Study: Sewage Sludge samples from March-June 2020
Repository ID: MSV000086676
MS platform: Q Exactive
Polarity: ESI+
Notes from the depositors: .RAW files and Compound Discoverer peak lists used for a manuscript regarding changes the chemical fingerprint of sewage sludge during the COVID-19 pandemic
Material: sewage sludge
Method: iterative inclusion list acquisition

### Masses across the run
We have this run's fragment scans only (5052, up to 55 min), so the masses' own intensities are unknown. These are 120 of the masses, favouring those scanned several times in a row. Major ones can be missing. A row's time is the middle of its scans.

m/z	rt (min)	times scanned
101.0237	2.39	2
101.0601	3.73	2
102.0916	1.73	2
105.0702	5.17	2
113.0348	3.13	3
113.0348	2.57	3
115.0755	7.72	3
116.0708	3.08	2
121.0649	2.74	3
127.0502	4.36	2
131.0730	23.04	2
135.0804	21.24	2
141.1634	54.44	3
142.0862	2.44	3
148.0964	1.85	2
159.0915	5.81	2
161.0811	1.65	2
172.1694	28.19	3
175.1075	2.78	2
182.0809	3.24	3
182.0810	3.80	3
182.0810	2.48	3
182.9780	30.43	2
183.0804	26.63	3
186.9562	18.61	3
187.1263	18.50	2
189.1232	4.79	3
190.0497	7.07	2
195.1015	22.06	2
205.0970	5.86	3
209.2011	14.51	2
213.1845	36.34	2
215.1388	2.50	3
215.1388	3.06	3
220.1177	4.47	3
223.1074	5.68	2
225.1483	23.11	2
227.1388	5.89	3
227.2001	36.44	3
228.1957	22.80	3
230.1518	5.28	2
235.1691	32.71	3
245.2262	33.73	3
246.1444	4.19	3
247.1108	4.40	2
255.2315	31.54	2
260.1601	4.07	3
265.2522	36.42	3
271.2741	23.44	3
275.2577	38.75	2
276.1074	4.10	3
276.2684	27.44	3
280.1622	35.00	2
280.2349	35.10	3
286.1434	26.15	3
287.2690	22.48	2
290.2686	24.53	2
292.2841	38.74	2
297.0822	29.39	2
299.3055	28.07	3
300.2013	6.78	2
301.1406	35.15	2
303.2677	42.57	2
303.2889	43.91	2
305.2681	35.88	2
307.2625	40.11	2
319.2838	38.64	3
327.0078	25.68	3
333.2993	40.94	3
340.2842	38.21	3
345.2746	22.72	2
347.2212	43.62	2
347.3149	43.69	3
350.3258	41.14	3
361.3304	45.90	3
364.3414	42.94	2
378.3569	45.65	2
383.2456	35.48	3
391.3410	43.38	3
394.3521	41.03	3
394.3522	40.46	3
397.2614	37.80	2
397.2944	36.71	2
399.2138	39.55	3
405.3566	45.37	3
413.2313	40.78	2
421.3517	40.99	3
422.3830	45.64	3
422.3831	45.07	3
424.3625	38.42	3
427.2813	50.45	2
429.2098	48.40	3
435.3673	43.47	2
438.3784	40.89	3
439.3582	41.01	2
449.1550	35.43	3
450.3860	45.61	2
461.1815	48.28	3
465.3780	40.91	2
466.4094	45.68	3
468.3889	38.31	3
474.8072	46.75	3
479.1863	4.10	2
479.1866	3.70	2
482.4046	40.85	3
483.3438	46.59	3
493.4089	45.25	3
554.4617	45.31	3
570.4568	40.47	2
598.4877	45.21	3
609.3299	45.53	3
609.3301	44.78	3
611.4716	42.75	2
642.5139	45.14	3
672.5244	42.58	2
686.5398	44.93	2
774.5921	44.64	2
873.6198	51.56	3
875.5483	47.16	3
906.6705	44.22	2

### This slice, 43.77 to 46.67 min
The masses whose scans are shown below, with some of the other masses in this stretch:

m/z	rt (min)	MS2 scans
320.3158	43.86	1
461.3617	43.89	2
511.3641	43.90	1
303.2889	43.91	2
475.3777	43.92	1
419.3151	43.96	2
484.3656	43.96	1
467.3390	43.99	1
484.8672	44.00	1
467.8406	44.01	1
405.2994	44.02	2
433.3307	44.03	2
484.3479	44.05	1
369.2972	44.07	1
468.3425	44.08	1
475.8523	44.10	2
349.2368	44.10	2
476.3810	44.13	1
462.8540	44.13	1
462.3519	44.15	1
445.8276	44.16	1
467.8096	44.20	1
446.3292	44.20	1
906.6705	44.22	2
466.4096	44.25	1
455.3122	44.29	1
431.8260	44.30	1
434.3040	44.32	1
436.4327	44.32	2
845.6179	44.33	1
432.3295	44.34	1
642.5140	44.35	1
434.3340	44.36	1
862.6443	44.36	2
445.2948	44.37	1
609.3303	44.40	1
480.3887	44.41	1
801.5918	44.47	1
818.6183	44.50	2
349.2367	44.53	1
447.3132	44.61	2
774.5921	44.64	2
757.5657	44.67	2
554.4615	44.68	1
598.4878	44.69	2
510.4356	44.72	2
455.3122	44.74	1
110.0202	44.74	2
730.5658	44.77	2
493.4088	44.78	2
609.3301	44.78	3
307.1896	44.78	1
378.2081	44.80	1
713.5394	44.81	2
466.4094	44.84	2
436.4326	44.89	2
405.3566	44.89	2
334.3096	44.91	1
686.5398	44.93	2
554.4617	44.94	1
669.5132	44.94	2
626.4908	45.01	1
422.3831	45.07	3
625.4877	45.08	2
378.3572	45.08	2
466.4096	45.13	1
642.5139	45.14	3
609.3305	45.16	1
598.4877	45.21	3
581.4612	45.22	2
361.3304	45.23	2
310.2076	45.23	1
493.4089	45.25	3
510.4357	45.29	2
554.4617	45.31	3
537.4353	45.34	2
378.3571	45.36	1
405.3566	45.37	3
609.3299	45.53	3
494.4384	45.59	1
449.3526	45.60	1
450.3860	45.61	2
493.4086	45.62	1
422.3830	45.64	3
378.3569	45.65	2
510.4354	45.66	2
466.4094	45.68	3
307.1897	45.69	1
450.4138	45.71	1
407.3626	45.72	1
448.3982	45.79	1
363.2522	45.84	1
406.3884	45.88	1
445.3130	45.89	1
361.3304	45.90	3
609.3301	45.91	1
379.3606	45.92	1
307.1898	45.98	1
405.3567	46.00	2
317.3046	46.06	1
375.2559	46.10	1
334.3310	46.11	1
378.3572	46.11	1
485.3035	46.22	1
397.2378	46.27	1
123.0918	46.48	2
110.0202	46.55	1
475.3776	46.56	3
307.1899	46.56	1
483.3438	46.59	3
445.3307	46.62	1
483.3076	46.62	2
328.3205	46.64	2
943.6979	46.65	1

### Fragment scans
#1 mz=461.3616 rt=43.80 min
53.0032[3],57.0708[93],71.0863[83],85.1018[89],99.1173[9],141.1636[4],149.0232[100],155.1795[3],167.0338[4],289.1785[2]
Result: Tentatively CC(C)CCCCCCCCOC(=O)c1ccccc1C(=O)OCCCCCCCC(C)C or a related isomer (C29H48O4, [M+H]+). Likely class: Benzene and substituted derivatives.
Peaks: 57.0708 C4H9+; 71.0863 C5H11+; 85.1018 C6H13+; 99.1173 C7H15+; 149.0232 C8H5O3+; 167.0338 C8H7O4+
Candidates for C29H48O4 [M+H]+, with the chance of each: 16% CC(C)CCCCCCCCOC(=O)c1ccccc1C(=O)OCCCCCCCC(C)C; 8% 1-O-decyl 2-O-undecyl benzene-1,2-dicarboxylate, CCCCCCCCCCCOC(=O)c1ccccc1C(=O)OCCCCCCCCCC; 5% CC(C)CCCCCCCCCCOC(=O)c1ccccc1C(=O)OCCCCCC(C)C; 4% 1-O-decyl 2-O-(9-methyldecyl) benzene-1,2-dicarboxylate, CCCCCCCCCCOC(=O)c1ccccc1C(=O)OCCCCCCCCC(C)C; 3% 2-O-(8-methylnonyl) 1-O-undecyl benzene-1,2-dicarboxylate, CCCCCCCCCCCOC(=O)c1ccccc1C(=O)OCCCCCCCC(C)C; 64% something else

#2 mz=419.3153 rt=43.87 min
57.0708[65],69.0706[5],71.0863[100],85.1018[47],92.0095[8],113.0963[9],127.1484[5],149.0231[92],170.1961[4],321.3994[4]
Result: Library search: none. No formula scored well. Small ions: 127.1484 C9H19+, 113.0963 C7H13O+, 85.1018 C6H13+, 69.0706 C5H9+.

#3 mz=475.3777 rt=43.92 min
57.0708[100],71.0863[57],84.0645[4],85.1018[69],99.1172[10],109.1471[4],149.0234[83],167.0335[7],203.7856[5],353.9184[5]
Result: Ion C30H51O4+, likely [M+H]+ of C30H50O4; structure open. Likely class: Benzene and substituted derivatives.
Peaks: 57.0708 C4H9+; 71.0863 C5H11+; 85.1018 C6H13+; 99.1172 C7H15+; 149.0234 C8H5O3+; 167.0335 C8H7O4+
Candidates for C30H50O4 [M+H]+, with the chance of each: 15% bis(9-methyldecyl) benzene-1,2-dicarboxylate, CC(C)CCCCCCCCOC(=O)c1ccccc1C(=O)OCCCCCCCCC(C)C; 7% Diundecyl phthalate, CCCCCCCCCCCOC(=O)c1ccccc1C(=O)OCCCCCCCCCCC; 5% bis(3,7,7-trimethyloctyl) benzene-1,2-dicarboxylate, CC(CCCC(C)(C)C)CCOC(=O)c1ccccc1C(=O)OCCC(C)CCCC(C)(C)C; 73% something else

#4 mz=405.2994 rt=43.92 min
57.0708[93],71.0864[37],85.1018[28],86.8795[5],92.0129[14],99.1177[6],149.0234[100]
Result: Ion C25H41O4+, likely [M+H]+ of C25H40O4; structure open. Likely class: Benzene and substituted derivatives.
Peaks: 57.0708 C4H9+; 71.0864 C5H11+; 85.1018 C6H13+; 99.1177 C7H15+; 149.0234 C8H5O3+
Candidates for C25H40O4 [M+H]+, with the chance of each: 20% 1-O-heptyl 2-O-(8-methylnonyl) benzene-1,2-dicarboxylate, CCCCCCCOC(=O)c1ccccc1C(=O)OCCCCCCCC(C)C; 10% CC(C)CCCCCCCOC(=O)c1ccccc1C(=O)OCCCCC(C)C (in silico); 5% CC(C)CCCCCCOC(=O)c1ccccc1C(=O)OCCCCCC(C)C; 4% CCCCCCCCCCOC(=O)c1ccccc1C(=O)OC(C(C)C)C(C)C; 61% something else

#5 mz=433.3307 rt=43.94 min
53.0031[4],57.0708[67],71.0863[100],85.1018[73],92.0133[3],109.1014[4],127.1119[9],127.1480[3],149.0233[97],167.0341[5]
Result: Ion C27H45O4+, likely [M+H]+ of C27H44O4; structure open. Likely class: Benzene and substituted derivatives.
Peaks: 57.0708 C4H9+; 71.0863 C5H11+; 85.1018 C6H13+; 127.1119 C8H15O+; 149.0233 C8H5O3+; 167.0341 C8H7O4+
Candidates for C27H44O4 [M+H]+, with the chance of each: 14% CC(C)CCCCCCCOC(=O)c1ccccc1C(=O)OCCCCCCC(C)C; 9% 2-O-decyl 1-O-nonyl benzene-1,2-dicarboxylate, CCCCCCCCCCOC(=O)c1ccccc1C(=O)OCCCCCCCCC; 77% something else

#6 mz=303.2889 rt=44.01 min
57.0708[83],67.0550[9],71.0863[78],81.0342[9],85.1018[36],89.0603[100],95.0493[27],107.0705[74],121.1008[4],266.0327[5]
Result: Tentatively 2-(2-tetradecoxyethoxy)ethanol, CCCCCCCCCCCCCCOCCOCCO or a related isomer (C18H38O3, [M+H]+). Likely class: Organooxygen compounds.
Peaks: 57.0708 C4H9+; 67.0550 C5H7+; 71.0863 C5H11+; 85.1018 C6H13+; 107.0705 C4H11O3+; 121.1008 C9H13+

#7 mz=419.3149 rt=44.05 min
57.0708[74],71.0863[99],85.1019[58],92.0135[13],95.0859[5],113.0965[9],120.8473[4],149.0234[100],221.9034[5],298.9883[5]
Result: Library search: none. No formula scored well. Small ions: 149.0234 C8H5O3+, 113.0965 C7H13O+, 95.0859 C7H11+, 85.1019 C6H13+. Often a marker: 149.0234 (phthalate); isomers are possible.

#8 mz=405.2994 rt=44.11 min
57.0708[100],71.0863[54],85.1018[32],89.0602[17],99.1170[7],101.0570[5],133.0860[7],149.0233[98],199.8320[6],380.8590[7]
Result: Ion C25H41O4+, likely [M+H]+ of C25H40O4; structure open. Likely class: Benzene and substituted derivatives.
Peaks: 57.0708 C4H9+; 71.0863 C5H11+; 85.1018 C6H13+; 99.1170 C7H15+; 149.0233 C8H5O3+
Candidates for C25H40O4 [M+H]+, with the chance of each: 20% 1-O-heptyl 2-O-(8-methylnonyl) benzene-1,2-dicarboxylate, CCCCCCCOC(=O)c1ccccc1C(=O)OCCCCCCCC(C)C; 10% CC(C)CCCCCCCOC(=O)c1ccccc1C(=O)OCCCCC(C)C (in silico); 5% CC(C)CCCCCCOC(=O)c1ccccc1C(=O)OCCCCCC(C)C; 4% CCCCCCCCCCOC(=O)c1ccccc1C(=O)OC(C(C)C)C(C)C; 61% something else

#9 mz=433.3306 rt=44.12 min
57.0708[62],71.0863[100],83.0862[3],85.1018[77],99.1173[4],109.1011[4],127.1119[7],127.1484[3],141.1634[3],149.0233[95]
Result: Ion C27H45O4+, likely [M+H]+ of C27H44O4; structure open. Likely class: Benzene and substituted derivatives.
Peaks: 57.0708 C4H9+; 71.0863 C5H11+; 85.1018 C6H13+; 127.1119 C8H15O+; 149.0233 C8H5O3+
Candidates for C27H44O4 [M+H]+, with the chance of each: 14% CC(C)CCCCCCCOC(=O)c1ccccc1C(=O)OCCCCCCC(C)C; 9% 2-O-decyl 1-O-nonyl benzene-1,2-dicarboxylate, CCCCCCCCCCOC(=O)c1ccccc1C(=O)OCCCCCCCCC; 77% something else

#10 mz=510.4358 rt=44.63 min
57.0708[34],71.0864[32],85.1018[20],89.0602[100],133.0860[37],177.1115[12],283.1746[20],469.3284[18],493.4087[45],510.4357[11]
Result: Ion C27H60NO7+, likely [M+NH4]+ of C27H56O7; structure open. Likely class: Organooxygen compounds.
Peaks: 57.0708 C4H9+; 71.0864 C5H11+; 85.1018 C6H13+; 510.4357 precursor
Candidates for C27H56O7 [M+NH4]+, with the chance of each: 57% CCCCCCCCCCCCCCCOCCOCCOCCOCCOCCOCCO; 43% something else

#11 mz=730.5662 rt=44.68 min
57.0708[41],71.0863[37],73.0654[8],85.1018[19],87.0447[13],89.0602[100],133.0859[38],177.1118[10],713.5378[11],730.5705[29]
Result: Tentatively CCCCCCCCCCCCCCCOCCOCCOCCOCCOCCOCCOCCOCCOCCOCCOCCO or a related isomer (C37H76O12, [M+NH4]+).
Peaks: 57.0708 C4H9+; 71.0863 C5H11+; 73.0654 C4H9O+; 85.1018 C6H13+; 87.0447 C4H7O2+; 89.0602 C4H9O2+; 133.0859 C6H13O3+; 177.1118 C8H17O4+; 730.5705 precursor

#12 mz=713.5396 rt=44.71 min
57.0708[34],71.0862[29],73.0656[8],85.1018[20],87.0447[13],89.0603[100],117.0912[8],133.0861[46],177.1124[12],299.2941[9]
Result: Appears at about the same time as scan 11, and together they fit one molecule, C37H76O12, as [M+NH4]+ there and [M+H]+ here. The ion is then C37H77O12+.
Peaks: 57.0708 C4H9+; 71.0862 C5H11+; 73.0656 C4H9O+; 85.1018 C6H13+; 87.0447 C4H7O2+; 89.0603 C4H9O2+; 117.0912 C6H13O2+; 133.0861 C6H13O3+; 177.1124 C8H17O4+
Candidates for C37H76O12 [M+H]+, with the chance of each: 44% CCCCCCCCCCCCCCCOCCOCCOCCOCCOCCOCCOCCOCCOCCOCCOCCO; 56% something else

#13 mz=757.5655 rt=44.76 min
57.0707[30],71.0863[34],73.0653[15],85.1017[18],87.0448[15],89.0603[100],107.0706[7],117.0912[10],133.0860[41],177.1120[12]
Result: Ion C39H81O13+, likely [M+H]+ of C39H80O13; structure open. Likely class: Organooxygen compounds.
Peaks: 57.0707 C4H9+; 71.0863 C5H11+; 73.0653 C4H9O+; 85.1017 C6H13+; 87.0448 C4H7O2+; 89.0603 C4H9O2+; 107.0706 C4H11O3+; 117.0912 C6H13O2+; 133.0860 C6H13O3+; 177.1120 C8H17O4+
Candidates for C39H80O13 [M+H]+, with the chance of each: 44% CCCCCCCCCCCCCCCOCCOCCOCCOCCOCCOCCOCCOCCOCCOCCOCCOCCO; 56% something else

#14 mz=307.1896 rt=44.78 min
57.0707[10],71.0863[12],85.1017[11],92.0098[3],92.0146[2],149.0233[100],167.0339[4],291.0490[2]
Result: Ion C18H27O4+, likely [M+H]+ of C18H26O4; structure open. Likely class: Benzene and substituted derivatives.
Peaks: 57.0707 C4H9+; 71.0863 C5H11+; 85.1017 C6H13+; 149.0233 C8H5O3+

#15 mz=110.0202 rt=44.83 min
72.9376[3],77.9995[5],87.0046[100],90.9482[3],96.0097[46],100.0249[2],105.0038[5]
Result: Likely inorganic or metal-containing ion.

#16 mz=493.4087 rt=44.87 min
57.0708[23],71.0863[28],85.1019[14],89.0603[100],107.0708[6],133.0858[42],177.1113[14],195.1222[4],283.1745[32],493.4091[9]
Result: This mass peaks at the same time as that of scan 10, and together they fit one molecule, C27H56O7, as [M+NH4]+ there and [M+H]+ here. Tentatively CCCCCCCCCCCCCCCOCCOCCOCCOCCOCCOCCO or a related isomer (C27H56O7, [M+H]+).
Peaks: 57.0708 C4H9+; 71.0863 C5H11+; 85.1019 C6H13+; 107.0708 C4H11O3+; 493.4091 precursor

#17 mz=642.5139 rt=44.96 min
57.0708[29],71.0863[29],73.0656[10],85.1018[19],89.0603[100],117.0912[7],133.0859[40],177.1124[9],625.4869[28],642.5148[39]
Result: Ion C33H72NO10+, likely [M+NH4]+ of C33H68O10; structure open. Likely class: Organooxygen compounds.
Peaks: 57.0708 C4H9+; 71.0863 C5H11+; 73.0656 C4H9O+; 85.1018 C6H13+; 89.0603 C4H9O2+; 117.0912 C6H13O2+; 133.0859 C6H13O3+; 177.1124 C8H17O4+; 642.5148 precursor

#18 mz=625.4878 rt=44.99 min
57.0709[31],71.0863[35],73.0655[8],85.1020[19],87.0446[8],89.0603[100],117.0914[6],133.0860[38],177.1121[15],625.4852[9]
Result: Appears at about the same time as scan 17, and together they fit one molecule, C33H68O10, as [M+NH4]+ there and [M+H]+ here. So this ion is probably C33H69O10+.
Peaks: 57.0709 C4H9+; 71.0863 C5H11+; 73.0655 C4H9O+; 85.1020 C6H13+; 87.0446 C4H7O2+; 89.0603 C4H9O2+; 117.0914 C6H13O2+; 133.0860 C6H13O3+; 177.1121 C8H17O4+; 625.4852 precursor

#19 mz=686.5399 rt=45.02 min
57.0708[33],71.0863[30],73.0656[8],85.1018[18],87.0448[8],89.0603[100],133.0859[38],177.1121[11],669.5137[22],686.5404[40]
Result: Tentatively CCCCCCCCCCCCCCCOCCOCCOCCOCCOCCOCCOCCOCCOCCOCCO or a related isomer (C35H72O11, [M+NH4]+). Likely class: Organooxygen compounds.
Peaks: 57.0708 C4H9+; 71.0863 C5H11+; 73.0656 C4H9O+; 85.1018 C6H13+; 87.0448 C4H7O2+; 89.0603 C4H9O2+; 133.0859 C6H13O3+; 177.1121 C8H17O4+; 686.5404 precursor
Candidates for C35H72O11 [M+NH4]+, with the chance of each: 40% CCCCCCCCCCCCCCCOCCOCCOCCOCCOCCOCCOCCOCCOCCOCCO; 60% something else

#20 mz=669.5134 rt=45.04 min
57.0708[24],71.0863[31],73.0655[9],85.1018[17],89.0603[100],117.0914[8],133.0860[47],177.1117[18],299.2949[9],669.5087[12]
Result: Comes out with scan 19, and the two masses fit one molecule, C35H72O11, as [M+NH4]+ there and [M+H]+ here. So this ion is probably C35H73O11+.
Peaks: 57.0708 C4H9+; 71.0863 C5H11+; 73.0655 C4H9O+; 85.1018 C6H13+; 89.0603 C4H9O2+; 117.0914 C6H13O2+; 133.0860 C6H13O3+; 299.2949 C19H39O2+
Candidates for C35H72O11 [M+H]+, with the chance of each: 44% CCCCCCCCCCCCCCCOCCOCCOCCOCCOCCOCCOCCOCCOCCOCCO; 56% something else

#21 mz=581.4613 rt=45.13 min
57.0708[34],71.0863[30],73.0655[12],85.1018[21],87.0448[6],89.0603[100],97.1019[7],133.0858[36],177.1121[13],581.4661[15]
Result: Ion C31H65O9+, likely [M+H]+ of C31H64O9; structure open. Likely class: Organooxygen compounds.
Peaks: 57.0708 C4H9+; 71.0863 C5H11+; 73.0655 C4H9O+; 85.1018 C6H13+; 87.0448 C4H7O2+; 97.1019 C7H13+; 581.4661 precursor
Candidates for C31H64O9 [M+H]+, with the chance of each: 46% CCCCCCCCCCCCCCCOCCOCCOCCOCCOCCOCCOCCOCCO; 54% something else

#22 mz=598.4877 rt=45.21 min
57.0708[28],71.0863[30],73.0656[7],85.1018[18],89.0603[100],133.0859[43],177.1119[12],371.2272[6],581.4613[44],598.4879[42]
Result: Appears at about the same time as scan 21, and together they fit one molecule, C31H64O9, as [M+H]+ there and [M+NH4]+ here. Tentatively CCCCCCCCCCCCCCCOCCOCCOCCOCCOCCOCCOCCOCCO or a related isomer (C31H64O9, [M+NH4]+). Likely class: Organooxygen compounds.
Peaks: 57.0708 C4H9+; 71.0863 C5H11+; 73.0656 C4H9O+; 85.1018 C6H13+; 598.4879 precursor

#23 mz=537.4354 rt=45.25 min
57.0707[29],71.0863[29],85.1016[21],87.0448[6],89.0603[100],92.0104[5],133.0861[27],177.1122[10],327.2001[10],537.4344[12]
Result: Ion C29H61O8+, likely [M+H]+ of C29H60O8; structure open. Likely class: Organooxygen compounds.
Peaks: 57.0707 C4H9+; 71.0863 C5H11+; 85.1016 C6H13+; 87.0448 C4H7O2+; 537.4344 precursor
Candidates for C29H60O8 [M+H]+, with the chance of each: 47% CCCCCCCCCCCCCCCOCCOCCOCCOCCOCCOCCOCCO; 4% CC(C)CCCC(C)CCCC(C)CCOCCOCCOCCOCCOCCOCCOCCO; 49% something else

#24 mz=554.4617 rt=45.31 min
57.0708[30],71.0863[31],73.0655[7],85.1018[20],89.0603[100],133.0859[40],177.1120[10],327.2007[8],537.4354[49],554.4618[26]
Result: Comes out with scan 23, and together they fit one molecule, C29H60O8, as [M+H]+ there and [M+NH4]+ here. Tentatively CCCCCCCCCCCCCCCOCCOCCOCCOCCOCCOCCOCCO or a related isomer (C29H60O8, [M+NH4]+). Likely class: Organooxygen compounds.
Peaks: 57.0708 C4H9+; 71.0863 C5H11+; 73.0655 C4H9O+; 85.1018 C6H13+; 554.4618 precursor

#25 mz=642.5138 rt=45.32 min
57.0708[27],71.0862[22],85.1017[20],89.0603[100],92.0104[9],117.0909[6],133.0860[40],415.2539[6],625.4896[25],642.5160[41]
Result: Ion C33H72NO10+, likely [M+NH4]+ of C33H68O10; structure open. Likely class: Organooxygen compounds.
Peaks: 57.0708 C4H9+; 71.0862 C5H11+; 85.1017 C6H13+; 89.0603 C4H9O2+; 117.0909 C6H13O2+; 133.0860 C6H13O3+; 415.2539 C18H39O10+; 625.4896 C33H69O10+ (loss of NH3); 642.5160 precursor

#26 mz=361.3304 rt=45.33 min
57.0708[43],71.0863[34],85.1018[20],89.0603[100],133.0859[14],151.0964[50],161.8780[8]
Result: Ion C21H45O4+, likely [M+H]+ of C21H44O4; structure open. Likely class: Organooxygen compounds.
Peaks: 57.0708 C4H9+; 71.0863 C5H11+; 85.1018 C6H13+; 151.0964 C6H15O4+
Candidates for C21H44O4 [M+H]+, with the chance of each: 60% 2-[2-(2-pentadecoxyethoxy)ethoxy]ethanol, CCCCCCCCCCCCCCCOCCOCCOCCO; 40% something else

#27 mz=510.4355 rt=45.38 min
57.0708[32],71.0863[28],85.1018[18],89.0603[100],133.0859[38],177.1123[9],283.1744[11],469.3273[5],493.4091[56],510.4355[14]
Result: Ion C27H60NO7+, likely [M+NH4]+ of C27H56O7; structure open. Likely class: Organooxygen compounds.
Peaks: 57.0708 C4H9+; 71.0863 C5H11+; 85.1018 C6H13+; 510.4355 precursor
Candidates for C27H56O7 [M+NH4]+, with the chance of each: 57% CCCCCCCCCCCCCCCOCCOCCOCCOCCOCCOCCO; 43% something else

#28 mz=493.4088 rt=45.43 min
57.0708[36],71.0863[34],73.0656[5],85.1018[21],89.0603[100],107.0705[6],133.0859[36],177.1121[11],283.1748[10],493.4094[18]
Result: Comes out with scan 27, and the two masses fit one molecule, C27H56O7, as [M+NH4]+ there and [M+H]+ here. Tentatively CCCCCCCCCCCCCCCOCCOCCOCCOCCOCCOCCO or a related isomer (C27H56O7, [M+H]+). Likely class: Organooxygen compounds.
Peaks: 57.0708 C4H9+; 71.0863 C5H11+; 73.0656 C4H9O+; 85.1018 C6H13+; 107.0705 C4H11O3+; 493.4094 precursor

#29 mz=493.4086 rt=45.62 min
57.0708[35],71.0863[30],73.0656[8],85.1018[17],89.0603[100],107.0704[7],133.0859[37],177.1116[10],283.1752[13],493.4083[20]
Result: Tentatively CCCCCCCCCCCCCCCOCCOCCOCCOCCOCCOCCO or a related isomer (C27H56O7, [M+H]+). Likely class: Organooxygen compounds.
Peaks: 57.0708 C4H9+; 71.0863 C5H11+; 73.0656 C4H9O+; 85.1018 C6H13+; 107.0704 C4H11O3+; 283.1752 C12H27O7+; 493.4083 precursor

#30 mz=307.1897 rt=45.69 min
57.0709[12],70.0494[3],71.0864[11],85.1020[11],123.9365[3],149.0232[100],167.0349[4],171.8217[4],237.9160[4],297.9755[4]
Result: Ion C18H27O4+, likely [M+H]+ of C18H26O4; structure open.
Peaks: 57.0709 C4H9+; 71.0864 C5H11+; 85.1020 C6H13+; 149.0232 C8H5O3+; 167.0349 C8H7O4+

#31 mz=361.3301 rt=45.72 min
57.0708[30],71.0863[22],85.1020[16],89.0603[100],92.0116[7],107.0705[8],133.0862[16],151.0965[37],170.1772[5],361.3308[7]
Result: Ion C21H45O4+, likely [M+H]+ of C21H44O4; structure open. Likely class: Organooxygen compounds.
Peaks: 57.0708 C4H9+; 71.0863 C5H11+; 85.1020 C6H13+; 107.0705 C4H11O3+; 151.0965 C6H15O4+; 361.3308 precursor
Candidates for C21H44O4 [M+H]+, with the chance of each: 60% 2-[2-(2-pentadecoxyethoxy)ethoxy]ethanol, CCCCCCCCCCCCCCCOCCOCCOCCO; 40% something else

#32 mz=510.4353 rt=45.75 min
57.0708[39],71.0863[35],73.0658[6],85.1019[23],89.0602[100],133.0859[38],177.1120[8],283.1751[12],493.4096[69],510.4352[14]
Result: Comes out with scan 29, and together they fit one molecule, C27H56O7, as [M+H]+ there and [M+NH4]+ here. The ion is then C27H60NO7+.
Peaks: 57.0708 C4H9+; 71.0863 C5H11+; 73.0658 C4H9O+; 85.1019 C6H13+; 283.1751 C12H27O7+; 510.4352 precursor
Candidates for C27H56O7 [M+NH4]+, with the chance of each: 57% CCCCCCCCCCCCCCCOCCOCCOCCOCCOCCOCCO; 43% something else

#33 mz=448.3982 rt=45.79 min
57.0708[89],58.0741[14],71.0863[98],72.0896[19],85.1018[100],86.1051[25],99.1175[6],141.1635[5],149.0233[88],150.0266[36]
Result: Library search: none. No formula scored well. Small ions: 99.1175 C7H15+, 85.1018 C6H13+.

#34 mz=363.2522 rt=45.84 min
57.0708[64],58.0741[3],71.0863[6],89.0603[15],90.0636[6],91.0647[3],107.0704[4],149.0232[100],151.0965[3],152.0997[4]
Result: Tentatively Diheptyl phthalate, CCCCCCCOC(=O)c1ccccc1C(=O)OCCCCCCC or a related isomer (C22H34O4, [M+H]+).
Peaks: 57.0708 C4H9+; 71.0863 C5H11+; 149.0232 C8H5O3+

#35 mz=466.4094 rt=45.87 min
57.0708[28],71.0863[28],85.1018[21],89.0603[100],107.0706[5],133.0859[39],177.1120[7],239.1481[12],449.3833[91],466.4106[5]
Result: Tentatively CCCCCCCCCCCCCCCOCCOCCOCCOCCOCCO or a related isomer (C25H52O6, [M+NH4]+). Likely class: Organooxygen compounds.
Peaks: 57.0708 C4H9+; 71.0863 C5H11+; 85.1018 C6H13+; 107.0706 C4H11O3+; 466.4106 precursor

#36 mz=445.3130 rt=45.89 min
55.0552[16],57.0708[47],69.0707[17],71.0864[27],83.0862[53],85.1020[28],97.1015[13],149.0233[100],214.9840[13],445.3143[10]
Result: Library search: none. No formula scored well. Small ions: 149.0233 C8H5O3+, 97.1015 C7H13+, 83.0862 C6H11+. Often a marker: 149.0233 (phthalate); isomers are possible.

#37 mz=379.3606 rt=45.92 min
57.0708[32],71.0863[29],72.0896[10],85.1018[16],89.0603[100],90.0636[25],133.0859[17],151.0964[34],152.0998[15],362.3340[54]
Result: Ion formula probably C21H48NO4+. What was isolated is the M+1 isotope of that ion.

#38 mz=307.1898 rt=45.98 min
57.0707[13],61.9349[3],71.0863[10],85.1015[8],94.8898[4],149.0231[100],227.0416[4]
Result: Ion C18H27O4+, likely [M+H]+ of C18H26O4; structure open. Likely class: Benzene and substituted derivatives.
Peaks: 57.0707 C4H9+; 71.0863 C5H11+; 85.1015 C6H13+; 149.0231 C8H5O3+

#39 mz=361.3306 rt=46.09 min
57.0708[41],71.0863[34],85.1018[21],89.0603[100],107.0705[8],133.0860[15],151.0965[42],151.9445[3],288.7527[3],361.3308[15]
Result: Ion C21H45O4+, likely [M+H]+ of C21H44O4; structure open.
Peaks: 57.0708 C4H9+; 71.0863 C5H11+; 85.1018 C6H13+; 107.0705 C4H11O3+; 151.0965 C6H15O4+; 361.3308 precursor
Candidates for C21H44O4 [M+H]+, with the chance of each: 60% 2-[2-(2-pentadecoxyethoxy)ethoxy]ethanol, CCCCCCCCCCCCCCCOCCOCCOCCO; 40% something else

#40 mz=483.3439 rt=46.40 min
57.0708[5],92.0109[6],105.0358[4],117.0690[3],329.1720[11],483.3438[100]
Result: Ion formula C29H48NaO4+; adduct and structure open. Another ion of the same compound would help confirm this.

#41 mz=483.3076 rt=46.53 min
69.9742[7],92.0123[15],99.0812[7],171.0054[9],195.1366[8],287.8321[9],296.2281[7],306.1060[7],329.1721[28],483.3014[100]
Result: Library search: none. No formula scored well. Small ions: 99.0812 C6H11O+.

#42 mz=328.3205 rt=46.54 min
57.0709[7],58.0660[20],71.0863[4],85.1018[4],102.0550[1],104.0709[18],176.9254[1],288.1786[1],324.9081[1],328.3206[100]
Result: Likely carboxymethyl-hexadecyl-dimethylazanium, CCCCCCCCCCCCCCCC[N+](C)(C)CC(=O)[O-] or a close isomer (C20H41NO2, [M+H]+).
Peaks: 57.0709 C4H9+; 58.0660 C3H8N+; 71.0863 C5H11+; 85.1018 C6H13+; 102.0550 C4H8NO2+; 104.0709 C4H10NO2+; 328.3206 precursor

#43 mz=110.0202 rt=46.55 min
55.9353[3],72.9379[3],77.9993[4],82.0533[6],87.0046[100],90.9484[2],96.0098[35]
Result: Likely inorganic or metal-containing ion.

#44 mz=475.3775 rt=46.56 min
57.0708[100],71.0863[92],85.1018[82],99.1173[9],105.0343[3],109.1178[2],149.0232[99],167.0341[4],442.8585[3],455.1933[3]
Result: Ion C30H51O4+, likely [M+H]+ of C30H50O4; structure open.
Peaks: 57.0708 C4H9+; 71.0863 C5H11+; 85.1018 C6H13+; 99.1173 C7H15+; 149.0232 C8H5O3+; 167.0341 C8H7O4+
Candidates for C30H50O4 [M+H]+, with the chance of each: 15% bis(9-methyldecyl) benzene-1,2-dicarboxylate, CC(C)CCCCCCCCOC(=O)c1ccccc1C(=O)OCCCCCCCCC(C)C; 7% Diundecyl phthalate, CCCCCCCCCCCOC(=O)c1ccccc1C(=O)OCCCCCCCCCCC; 5% bis(3,7,7-trimethyloctyl) benzene-1,2-dicarboxylate, CC(CCCC(C)(C)C)CCOC(=O)c1ccccc1C(=O)OCCC(C)CCCC(C)(C)C; 73% something else

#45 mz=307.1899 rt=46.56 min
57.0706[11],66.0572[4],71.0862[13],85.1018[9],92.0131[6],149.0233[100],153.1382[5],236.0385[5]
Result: Ion C18H27O4+, likely [M+H]+ of C18H26O4; structure open. Likely class: Benzene and substituted derivatives.
Peaks: 57.0706 C4H9+; 71.0862 C5H11+; 85.1018 C6H13+; 149.0233 C8H5O3+

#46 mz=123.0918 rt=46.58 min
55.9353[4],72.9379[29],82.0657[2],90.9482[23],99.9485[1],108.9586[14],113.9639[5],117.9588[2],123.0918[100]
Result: Ion formula probably C7H11N2+. The call may need more than this one scan.

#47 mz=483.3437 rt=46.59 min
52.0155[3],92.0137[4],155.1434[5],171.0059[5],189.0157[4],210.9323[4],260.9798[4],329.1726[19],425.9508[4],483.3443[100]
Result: Ion C29H48NaO4+, likely [M+Na]+ of C29H48O4; structure open. Likely class: Benzene and substituted derivatives. Another ion of the same compound would help confirm this.
Peaks: 155.1434 C10H19O+; 189.0157 C8H6NaO4+; 329.1726 C18H26NaO4+; 483.3443 precursor

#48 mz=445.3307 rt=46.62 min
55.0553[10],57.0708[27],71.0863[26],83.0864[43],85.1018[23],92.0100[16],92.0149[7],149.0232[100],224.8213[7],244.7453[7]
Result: Ion C28H45O4+, likely [M+H]+ of C28H44O4; structure open.
Peaks: 55.0553 C4H7+; 57.0708 C4H9+; 71.0863 C5H11+; 83.0864 C6H11+; 85.1018 C6H13+; 149.0232 C8H5O3+

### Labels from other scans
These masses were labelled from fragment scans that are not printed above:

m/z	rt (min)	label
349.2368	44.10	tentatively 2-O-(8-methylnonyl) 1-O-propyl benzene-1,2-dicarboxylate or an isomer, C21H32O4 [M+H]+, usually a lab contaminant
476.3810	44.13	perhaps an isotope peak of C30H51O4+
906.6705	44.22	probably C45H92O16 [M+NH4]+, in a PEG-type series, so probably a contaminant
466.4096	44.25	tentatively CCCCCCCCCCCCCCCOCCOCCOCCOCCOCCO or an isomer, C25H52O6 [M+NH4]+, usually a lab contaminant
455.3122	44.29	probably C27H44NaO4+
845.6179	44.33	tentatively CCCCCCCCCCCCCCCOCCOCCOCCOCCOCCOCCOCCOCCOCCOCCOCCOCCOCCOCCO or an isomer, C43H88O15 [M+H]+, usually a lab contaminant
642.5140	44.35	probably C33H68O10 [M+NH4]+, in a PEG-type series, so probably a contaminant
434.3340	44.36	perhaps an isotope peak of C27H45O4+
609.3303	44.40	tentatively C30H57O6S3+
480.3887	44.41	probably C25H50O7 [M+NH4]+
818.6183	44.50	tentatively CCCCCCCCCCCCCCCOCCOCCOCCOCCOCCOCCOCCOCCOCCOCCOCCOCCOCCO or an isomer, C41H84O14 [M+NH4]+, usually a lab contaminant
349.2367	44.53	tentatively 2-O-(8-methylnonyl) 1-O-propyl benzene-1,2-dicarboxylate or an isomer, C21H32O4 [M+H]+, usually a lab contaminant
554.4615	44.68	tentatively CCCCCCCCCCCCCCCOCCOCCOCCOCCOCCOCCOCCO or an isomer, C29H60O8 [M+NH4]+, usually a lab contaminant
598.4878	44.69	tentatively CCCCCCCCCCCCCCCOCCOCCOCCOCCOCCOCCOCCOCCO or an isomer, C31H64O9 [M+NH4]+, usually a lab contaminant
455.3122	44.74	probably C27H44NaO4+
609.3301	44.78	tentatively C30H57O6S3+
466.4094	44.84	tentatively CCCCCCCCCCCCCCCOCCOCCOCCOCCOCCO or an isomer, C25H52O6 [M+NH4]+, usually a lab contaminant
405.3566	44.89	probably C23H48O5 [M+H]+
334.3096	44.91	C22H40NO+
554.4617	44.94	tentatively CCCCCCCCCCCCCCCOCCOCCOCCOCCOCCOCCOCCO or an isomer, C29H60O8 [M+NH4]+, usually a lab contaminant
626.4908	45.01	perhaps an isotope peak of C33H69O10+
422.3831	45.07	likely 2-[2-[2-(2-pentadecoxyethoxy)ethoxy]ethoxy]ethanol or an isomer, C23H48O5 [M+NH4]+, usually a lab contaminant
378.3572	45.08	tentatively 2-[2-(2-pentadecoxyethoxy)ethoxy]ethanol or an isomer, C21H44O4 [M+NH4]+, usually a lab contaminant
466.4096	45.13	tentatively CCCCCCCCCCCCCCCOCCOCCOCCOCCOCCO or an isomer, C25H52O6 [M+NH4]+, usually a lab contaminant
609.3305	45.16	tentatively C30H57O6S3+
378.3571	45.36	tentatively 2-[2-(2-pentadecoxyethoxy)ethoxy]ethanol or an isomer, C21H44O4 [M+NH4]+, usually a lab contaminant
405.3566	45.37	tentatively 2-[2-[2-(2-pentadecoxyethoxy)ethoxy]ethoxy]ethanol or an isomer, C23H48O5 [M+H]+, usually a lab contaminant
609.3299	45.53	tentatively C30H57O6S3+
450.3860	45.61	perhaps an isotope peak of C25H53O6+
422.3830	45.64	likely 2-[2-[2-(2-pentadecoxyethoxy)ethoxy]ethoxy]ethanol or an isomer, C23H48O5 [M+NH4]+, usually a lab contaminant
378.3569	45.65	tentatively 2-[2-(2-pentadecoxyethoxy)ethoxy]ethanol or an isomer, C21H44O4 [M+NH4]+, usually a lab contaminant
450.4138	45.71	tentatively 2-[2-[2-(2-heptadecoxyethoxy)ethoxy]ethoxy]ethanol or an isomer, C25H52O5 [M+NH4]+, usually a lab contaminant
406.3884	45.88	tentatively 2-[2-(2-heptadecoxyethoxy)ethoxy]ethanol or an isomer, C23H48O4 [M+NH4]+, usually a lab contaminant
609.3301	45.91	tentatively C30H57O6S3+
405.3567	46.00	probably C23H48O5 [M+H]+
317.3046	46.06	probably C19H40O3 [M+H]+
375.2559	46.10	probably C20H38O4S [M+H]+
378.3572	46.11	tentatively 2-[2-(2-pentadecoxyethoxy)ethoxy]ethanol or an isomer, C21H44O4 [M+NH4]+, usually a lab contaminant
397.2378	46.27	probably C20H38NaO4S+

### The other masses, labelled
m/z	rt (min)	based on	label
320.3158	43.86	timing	probably [M+NH4]+ of the molecule that gives 303.2889 (tentatively 2-(2-tetradecoxyethoxy)ethanol or an isomer), usually a lab contaminant
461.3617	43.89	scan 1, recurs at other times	tentatively CC(C)CCCCCCCCOC(=O)c1ccccc1C(=O)OCCCCCCCC(C)C or an isomer, C29H48O4 [M+H]+, usually a lab contaminant (perhaps background, or a peak's tail)
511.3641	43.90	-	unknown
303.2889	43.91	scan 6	tentatively 2-(2-tetradecoxyethoxy)ethanol or an isomer, C18H38O3 [M+H]+, usually a lab contaminant
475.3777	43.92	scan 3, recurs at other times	probably C30H50O4 [M+H]+ (perhaps background, or a peak's tail)
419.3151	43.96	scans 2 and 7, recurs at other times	unknown (perhaps background, or a peak's tail)
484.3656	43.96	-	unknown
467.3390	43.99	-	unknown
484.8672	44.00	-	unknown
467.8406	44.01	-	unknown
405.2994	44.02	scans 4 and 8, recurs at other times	probably C25H40O4 [M+H]+ (perhaps background, or a peak's tail)
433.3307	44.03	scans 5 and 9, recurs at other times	probably C27H44O4 [M+H]+ (perhaps background, or a peak's tail)
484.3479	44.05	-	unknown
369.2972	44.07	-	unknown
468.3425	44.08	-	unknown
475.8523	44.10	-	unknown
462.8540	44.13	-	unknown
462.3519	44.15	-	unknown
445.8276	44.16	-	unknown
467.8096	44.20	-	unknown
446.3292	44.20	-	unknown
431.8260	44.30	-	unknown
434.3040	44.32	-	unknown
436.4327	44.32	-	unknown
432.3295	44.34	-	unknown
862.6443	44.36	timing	probably [M+NH4]+ of the molecule that gives 845.6179 (C43H88O15), usually a lab contaminant
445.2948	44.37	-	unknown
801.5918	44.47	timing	probably [M+H]+ of the molecule that gives 818.6183 (C41H84O14), usually a lab contaminant
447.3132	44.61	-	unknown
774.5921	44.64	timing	probably [M+NH4]+ of the molecule that gives 757.5657 (C39H80O13), in a PEG-type series, so probably a contaminant
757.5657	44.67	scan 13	probably C39H80O13 [M+H]+, in a PEG-type series, so probably a contaminant
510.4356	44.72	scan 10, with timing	probably [M+NH4]+ of the molecule that gives 493.4088 (tentatively CCCCCCCCCCCCCCCOCCOCCOCCOCCOCCOCCO or an isomer), usually a lab contaminant
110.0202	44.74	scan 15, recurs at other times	probably an inorganic or metal-containing ion (perhaps background, or a peak's tail)
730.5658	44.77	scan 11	tentatively CCCCCCCCCCCCCCCOCCOCCOCCOCCOCCOCCOCCOCCOCCOCCOCCO or an isomer, C37H76O12 [M+NH4]+, usually a lab contaminant
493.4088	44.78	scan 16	tentatively CCCCCCCCCCCCCCCOCCOCCOCCOCCOCCOCCO or an isomer, C27H56O7 [M+H]+, usually a lab contaminant
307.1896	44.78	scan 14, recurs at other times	probably C18H26O4 [M+H]+ (perhaps background, or a peak's tail)
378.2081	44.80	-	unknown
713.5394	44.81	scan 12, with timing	probably [M+H]+ of the molecule that gives 730.5658 (C37H76O12), usually a lab contaminant
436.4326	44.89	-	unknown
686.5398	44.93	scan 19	tentatively CCCCCCCCCCCCCCCOCCOCCOCCOCCOCCOCCOCCOCCOCCOCCO or an isomer, C35H72O11 [M+NH4]+, usually a lab contaminant
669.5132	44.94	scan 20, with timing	probably [M+H]+ of the molecule that gives 686.5398 (C35H72O11), usually a lab contaminant
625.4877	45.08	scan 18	probably C33H68O10 [M+H]+, in a PEG-type series, so probably a contaminant
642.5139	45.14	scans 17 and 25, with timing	probably [M+NH4]+ of the molecule that gives 625.4877 (C33H68O10), in a PEG-type series, so probably a contaminant
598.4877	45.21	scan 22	tentatively CCCCCCCCCCCCCCCOCCOCCOCCOCCOCCOCCOCCOCCO or an isomer, C31H64O9 [M+NH4]+, usually a lab contaminant
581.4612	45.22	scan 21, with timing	probably [M+H]+ of the molecule that gives 598.4877 (tentatively CCCCCCCCCCCCCCCOCCOCCOCCOCCOCCOCCOCCOCCO or an isomer), usually a lab contaminant
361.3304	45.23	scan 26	probably C21H44O4 [M+H]+
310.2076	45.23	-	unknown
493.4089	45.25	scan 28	tentatively CCCCCCCCCCCCCCCOCCOCCOCCOCCOCCOCCO or an isomer, C27H56O7 [M+H]+, usually a lab contaminant
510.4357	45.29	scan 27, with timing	probably [M+NH4]+ of the molecule that gives 493.4089 (tentatively CCCCCCCCCCCCCCCOCCOCCOCCOCCOCCOCCO or an isomer), usually a lab contaminant
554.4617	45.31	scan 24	tentatively CCCCCCCCCCCCCCCOCCOCCOCCOCCOCCOCCOCCO or an isomer, C29H60O8 [M+NH4]+, usually a lab contaminant
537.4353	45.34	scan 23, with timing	probably [M+H]+ of the molecule that gives 554.4617 (tentatively CCCCCCCCCCCCCCCOCCOCCOCCOCCOCCOCCOCCO or an isomer), usually a lab contaminant
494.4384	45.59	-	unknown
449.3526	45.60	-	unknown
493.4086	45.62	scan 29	tentatively CCCCCCCCCCCCCCCOCCOCCOCCOCCOCCOCCO or an isomer, C27H56O7 [M+H]+, usually a lab contaminant
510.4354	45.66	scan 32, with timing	probably [M+NH4]+ of the molecule that gives 493.4086 (tentatively CCCCCCCCCCCCCCCOCCOCCOCCOCCOCCOCCO or an isomer), usually a lab contaminant
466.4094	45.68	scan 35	tentatively CCCCCCCCCCCCCCCOCCOCCOCCOCCOCCO or an isomer, C25H52O6 [M+NH4]+, usually a lab contaminant
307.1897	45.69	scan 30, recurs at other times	probably C18H26O4 [M+H]+ (perhaps background, or a peak's tail)
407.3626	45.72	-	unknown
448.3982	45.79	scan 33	unknown
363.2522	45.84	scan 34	tentatively Diheptyl phthalate or an isomer, C22H34O4 [M+H]+, usually a lab contaminant
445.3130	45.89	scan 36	unknown
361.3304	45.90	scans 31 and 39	probably C21H44O4 [M+H]+
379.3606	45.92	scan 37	perhaps an isotope peak of C21H48NO4+
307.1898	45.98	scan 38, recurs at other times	probably C18H26O4 [M+H]+ (perhaps background, or a peak's tail)
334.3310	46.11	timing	probably [M+NH4]+ of the molecule that gives 317.3046 (C19H40O3)
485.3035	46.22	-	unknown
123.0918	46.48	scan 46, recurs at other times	tentatively C7H11N2+ (perhaps background, or a peak's tail)
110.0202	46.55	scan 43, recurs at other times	probably an inorganic or metal-containing ion (perhaps background, or a peak's tail)
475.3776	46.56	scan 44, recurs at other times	probably C30H50O4 [M+H]+ (perhaps background, or a peak's tail)
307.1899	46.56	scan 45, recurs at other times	probably C18H26O4 [M+H]+ (perhaps background, or a peak's tail)
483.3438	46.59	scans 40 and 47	probably C29H48O4 [M+Na]+
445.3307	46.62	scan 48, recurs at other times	probably C28H44O4 [M+H]+ (perhaps background, or a peak's tail)
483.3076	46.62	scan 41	unknown
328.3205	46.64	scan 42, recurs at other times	likely carboxymethyl-hexadecyl-dimethylazanium or an isomer, C20H41NO2 [M+H]+, usually a lab contaminant (perhaps background, or a peak's tail)
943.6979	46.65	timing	probably [2M+Na]+ of the molecule that gives 483.3438 (C29H48O4)

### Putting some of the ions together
- At 43.91 min, 2 masses probably come from one molecule, tentatively 2-(2-tetradecoxyethoxy)ethanol or an isomer (C18H38O3), usually a lab contaminant: 303.2889 [M+H]+ and 320.3158 [M+NH4]+.
- At 44.33 min, 2 masses probably come from one molecule, tentatively CCCCCCCCCCCCCCCOCCOCCOCCOCCOCCOCCOCCOCCOCCOCCOCCOCCOCCOCCO or an isomer (C43H88O15), usually a lab contaminant: 845.6179 [M+H]+ and 862.6443 [M+NH4]+.
- At 44.50 min, 2 masses probably come from one molecule, tentatively CCCCCCCCCCCCCCCOCCOCCOCCOCCOCCOCCOCCOCCOCCOCCOCCOCCOCCO or an isomer (C41H84O14), usually a lab contaminant: 818.6183 [M+NH4]+ and 801.5918 [M+H]+.
- At 44.67 min, 2 masses probably come from one molecule, C39H80O13, in a PEG-type series, so probably a contaminant: 757.5657 [M+H]+ and 774.5921 [M+NH4]+.
- At 44.77 min, 2 masses probably come from one molecule, tentatively CCCCCCCCCCCCCCCOCCOCCOCCOCCOCCOCCOCCOCCOCCOCCOCCO or an isomer (C37H76O12), usually a lab contaminant: 730.5658 [M+NH4]+ and 713.5394 [M+H]+.
- At 44.78 min, 2 masses probably come from one molecule, tentatively CCCCCCCCCCCCCCCOCCOCCOCCOCCOCCOCCO or an isomer (C27H56O7), usually a lab contaminant: 493.4088 [M+H]+ and 510.4356 [M+NH4]+.
- At 44.93 min, 2 masses probably come from one molecule, tentatively CCCCCCCCCCCCCCCOCCOCCOCCOCCOCCOCCOCCOCCOCCOCCO or an isomer (C35H72O11), usually a lab contaminant: 686.5398 [M+NH4]+ and 669.5132 [M+H]+.
- At 45.08 min, 2 masses probably come from one molecule, C33H68O10, in a PEG-type series, so probably a contaminant: 625.4877 [M+H]+ and 642.5139 [M+NH4]+.
- At 45.21 min, 2 masses probably come from one molecule, tentatively CCCCCCCCCCCCCCCOCCOCCOCCOCCOCCOCCOCCOCCO or an isomer (C31H64O9), usually a lab contaminant: 598.4877 [M+NH4]+ and 581.4612 [M+H]+.
- At 45.25 min, 2 masses probably come from one molecule, tentatively CCCCCCCCCCCCCCCOCCOCCOCCOCCOCCOCCO or an isomer (C27H56O7), usually a lab contaminant: 493.4089 [M+H]+ and 510.4357 [M+NH4]+.
- At 45.31 min, 2 masses probably come from one molecule, tentatively CCCCCCCCCCCCCCCOCCOCCOCCOCCOCCOCCOCCO or an isomer (C29H60O8), usually a lab contaminant: 554.4617 [M+NH4]+ and 537.4353 [M+H]+.
- At 45.62 min, 2 masses probably come from one molecule, tentatively CCCCCCCCCCCCCCCOCCOCCOCCOCCOCCOCCO or an isomer (C27H56O7), usually a lab contaminant: 493.4086 [M+H]+ and 510.4354 [M+NH4]+.
- At 46.06 min, 2 masses probably come from one molecule, C19H40O3: 317.3046 [M+H]+ and 334.3310 [M+NH4]+.
- At 46.59 min, 2 masses probably come from one molecule, C29H48O4: 483.3438 [M+Na]+ and 943.6979 [2M+Na]+.